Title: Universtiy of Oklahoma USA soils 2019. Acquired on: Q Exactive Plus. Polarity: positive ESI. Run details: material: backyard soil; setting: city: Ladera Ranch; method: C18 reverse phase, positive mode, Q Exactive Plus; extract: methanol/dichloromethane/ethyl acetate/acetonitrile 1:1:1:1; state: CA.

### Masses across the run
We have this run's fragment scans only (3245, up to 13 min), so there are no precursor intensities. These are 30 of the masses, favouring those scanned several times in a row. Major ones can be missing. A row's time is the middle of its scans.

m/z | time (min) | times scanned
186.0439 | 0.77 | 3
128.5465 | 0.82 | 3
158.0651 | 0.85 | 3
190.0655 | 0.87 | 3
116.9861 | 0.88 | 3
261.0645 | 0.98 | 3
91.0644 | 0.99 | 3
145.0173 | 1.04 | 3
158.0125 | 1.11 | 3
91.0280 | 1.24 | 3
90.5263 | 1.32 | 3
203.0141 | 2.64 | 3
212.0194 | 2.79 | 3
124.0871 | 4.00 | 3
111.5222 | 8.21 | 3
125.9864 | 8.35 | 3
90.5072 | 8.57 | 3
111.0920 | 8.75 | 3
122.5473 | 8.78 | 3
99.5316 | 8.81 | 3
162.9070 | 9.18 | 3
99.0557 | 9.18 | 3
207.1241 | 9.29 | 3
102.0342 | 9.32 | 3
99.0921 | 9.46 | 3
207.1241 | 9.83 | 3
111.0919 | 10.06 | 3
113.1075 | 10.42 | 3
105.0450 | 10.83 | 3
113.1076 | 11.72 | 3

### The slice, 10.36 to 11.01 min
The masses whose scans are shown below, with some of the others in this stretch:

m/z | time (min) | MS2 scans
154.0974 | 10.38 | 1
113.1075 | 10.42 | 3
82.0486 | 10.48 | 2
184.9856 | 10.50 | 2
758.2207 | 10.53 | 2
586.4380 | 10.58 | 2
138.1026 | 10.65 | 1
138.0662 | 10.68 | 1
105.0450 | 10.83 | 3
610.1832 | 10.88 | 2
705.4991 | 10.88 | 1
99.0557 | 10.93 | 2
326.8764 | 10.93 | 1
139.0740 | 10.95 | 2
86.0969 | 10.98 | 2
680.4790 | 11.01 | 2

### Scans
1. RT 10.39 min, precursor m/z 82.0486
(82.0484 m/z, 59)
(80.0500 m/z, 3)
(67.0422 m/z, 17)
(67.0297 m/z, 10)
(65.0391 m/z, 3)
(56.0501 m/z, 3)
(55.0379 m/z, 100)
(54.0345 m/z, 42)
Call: Losses from the precursor: HCN to 55.0379.

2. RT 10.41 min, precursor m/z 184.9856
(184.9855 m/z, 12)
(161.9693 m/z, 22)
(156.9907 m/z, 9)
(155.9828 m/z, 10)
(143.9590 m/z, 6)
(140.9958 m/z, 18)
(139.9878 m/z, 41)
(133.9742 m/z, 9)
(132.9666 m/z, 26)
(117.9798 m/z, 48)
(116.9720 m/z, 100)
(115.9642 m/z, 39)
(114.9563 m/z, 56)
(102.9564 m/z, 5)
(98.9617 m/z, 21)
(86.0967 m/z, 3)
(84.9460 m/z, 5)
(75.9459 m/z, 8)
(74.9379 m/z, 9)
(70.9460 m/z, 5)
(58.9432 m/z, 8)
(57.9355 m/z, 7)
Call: Reads as inorganic or metal-containing ion. Estimated probability 0.80.

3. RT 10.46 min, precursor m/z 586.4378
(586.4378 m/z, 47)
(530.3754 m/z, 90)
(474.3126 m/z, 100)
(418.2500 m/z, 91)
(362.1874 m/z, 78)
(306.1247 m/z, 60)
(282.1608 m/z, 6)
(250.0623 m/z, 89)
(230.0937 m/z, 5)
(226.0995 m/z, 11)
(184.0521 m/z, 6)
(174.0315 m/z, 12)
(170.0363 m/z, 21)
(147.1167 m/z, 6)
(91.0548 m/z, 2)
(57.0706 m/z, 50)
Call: Ion C36H61NO3P+, likely [M+H]+ of C36H60NO3P; structure open. Estimated probability 0.79.
Ranked candidates for C36H60NO3P [M+H]+: CCCCN(CCCC)P(=O)(Oc1ccc(C(C)(C)C)cc1C(C)(C)C)Oc1ccc(C(C)(C)C)cc1C(C)(C)C (in silico) 11% | CC(C)(C)c1cc(C(C)(C)C)c(OP(N)(=O)Oc2c(C(C)(C)C)cc(C(C)(C)C)cc2C(C)(C)C)c(C(C)(C)C)c1 (in silico) 3% | other 86%
Annotated peaks: 57.0706 = C4H9+ | 147.1167 = C11H15+ | 174.0315 = C6H9NO3P+ | 230.0937 = C10H17NO3P+ | 250.0623 = C12H13NO3P+ | 362.1874 = C20H29NO3P+ | 418.2500 = C24H37NO3P+ | 474.3126 = C28H45NO3P+ | 530.3754 = C32H53NO3P+ (loss of C4H8) | 586.4378 = precursor

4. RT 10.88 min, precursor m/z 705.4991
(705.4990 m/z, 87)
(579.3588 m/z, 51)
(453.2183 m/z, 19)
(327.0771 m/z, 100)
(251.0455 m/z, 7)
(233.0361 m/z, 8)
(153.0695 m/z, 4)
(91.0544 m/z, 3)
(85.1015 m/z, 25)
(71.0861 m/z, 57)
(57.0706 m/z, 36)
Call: Best ion formula, uncertain: C45H70O4P+. Estimated probability 0.67.
Ranked candidates for C45H69O4P [M+H]+: tris(2-nonylphenyl) phosphate, CCCCCCCCCc1ccccc1OP(=O)(Oc1ccccc1CCCCCCCCC)Oc1ccccc1CCCCCCCCC 9% | tris[2-(7-methyloctyl)phenyl] phosphate, CC(C)CCCCCCc1ccccc1OP(=O)(Oc1ccccc1CCCCCCC(C)C)Oc1ccccc1CCCCCCC(C)C 7% | tris(4-nonylphenyl) phosphate, CCCCCCCCCc1ccc(OP(=O)(Oc2ccc(CCCCCCCCC)cc2)Oc2ccc(CCCCCCCCC)cc2)cc1 7% | CCCCCCC(C)(C)c1ccc(OP(=O)(Oc2ccc(C(C)(C)CCCCCC)cc2)Oc2ccc(C(C)(C)CCCCCC)cc2)cc1 (in silico) 4% | other 73%
Annotated peaks: 57.0706 = C4H9+ | 71.0861 = C5H11+ | 85.1015 = C6H13+ | 153.0695 = C12H9+ | 233.0361 = C12H10O3P+ | 453.2183 = C27H34O4P+ | 579.3588 = C36H52O4P+ | 705.4990 = precursor

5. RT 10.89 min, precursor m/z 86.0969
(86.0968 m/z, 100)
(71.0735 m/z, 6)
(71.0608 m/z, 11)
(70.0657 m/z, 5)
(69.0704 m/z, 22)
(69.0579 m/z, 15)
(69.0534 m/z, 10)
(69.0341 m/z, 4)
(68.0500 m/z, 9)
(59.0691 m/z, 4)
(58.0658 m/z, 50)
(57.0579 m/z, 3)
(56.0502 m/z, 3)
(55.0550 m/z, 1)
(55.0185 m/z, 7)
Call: Ion C5H12N+, likely [M+H]+ of C5H11N; structure open. Estimated probability 0.79.
Ranked candidates for C5H11N [M+H]+: pentan-3-imine, CCC(=N)CC 6% | pentan-2-imine, CCCC(C)=N 4% | other 90%
Annotated peaks: 56.0502 = C3H6N+ (loss of C2H6) | 58.0658 = C3H8N+ (loss of C2H4) | 69.0704 = C5H9+ (loss of NH3) | 70.0657 = C4H8N+ (loss of CH4) | 86.0968 = precursor

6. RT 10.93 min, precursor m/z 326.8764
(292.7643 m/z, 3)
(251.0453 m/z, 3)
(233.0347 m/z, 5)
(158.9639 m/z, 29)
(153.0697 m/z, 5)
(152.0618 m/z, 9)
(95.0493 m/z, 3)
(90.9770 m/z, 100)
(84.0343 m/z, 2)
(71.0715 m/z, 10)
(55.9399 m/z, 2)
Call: Reads as inorganic or metal-containing ion. Estimated probability 0.80.

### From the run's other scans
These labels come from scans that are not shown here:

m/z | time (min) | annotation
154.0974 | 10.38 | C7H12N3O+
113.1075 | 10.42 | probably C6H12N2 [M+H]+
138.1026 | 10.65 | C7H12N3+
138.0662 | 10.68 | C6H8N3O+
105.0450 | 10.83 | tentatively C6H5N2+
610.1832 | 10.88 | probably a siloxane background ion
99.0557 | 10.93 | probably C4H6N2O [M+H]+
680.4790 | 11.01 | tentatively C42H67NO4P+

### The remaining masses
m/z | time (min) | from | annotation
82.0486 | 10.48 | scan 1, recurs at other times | unknown (perhaps background, or a peak's tail)
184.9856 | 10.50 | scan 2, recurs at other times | probably an inorganic or metal-containing ion (perhaps background, or a peak's tail)
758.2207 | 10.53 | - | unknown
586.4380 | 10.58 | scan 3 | probably C36H60NO3P [M+H]+
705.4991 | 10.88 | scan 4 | tentatively C45H70O4P+
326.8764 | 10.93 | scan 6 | probably an inorganic or metal-containing ion
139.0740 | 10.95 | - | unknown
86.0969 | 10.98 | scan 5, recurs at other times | probably C5H11N [M+H]+ (perhaps background, or a peak's tail)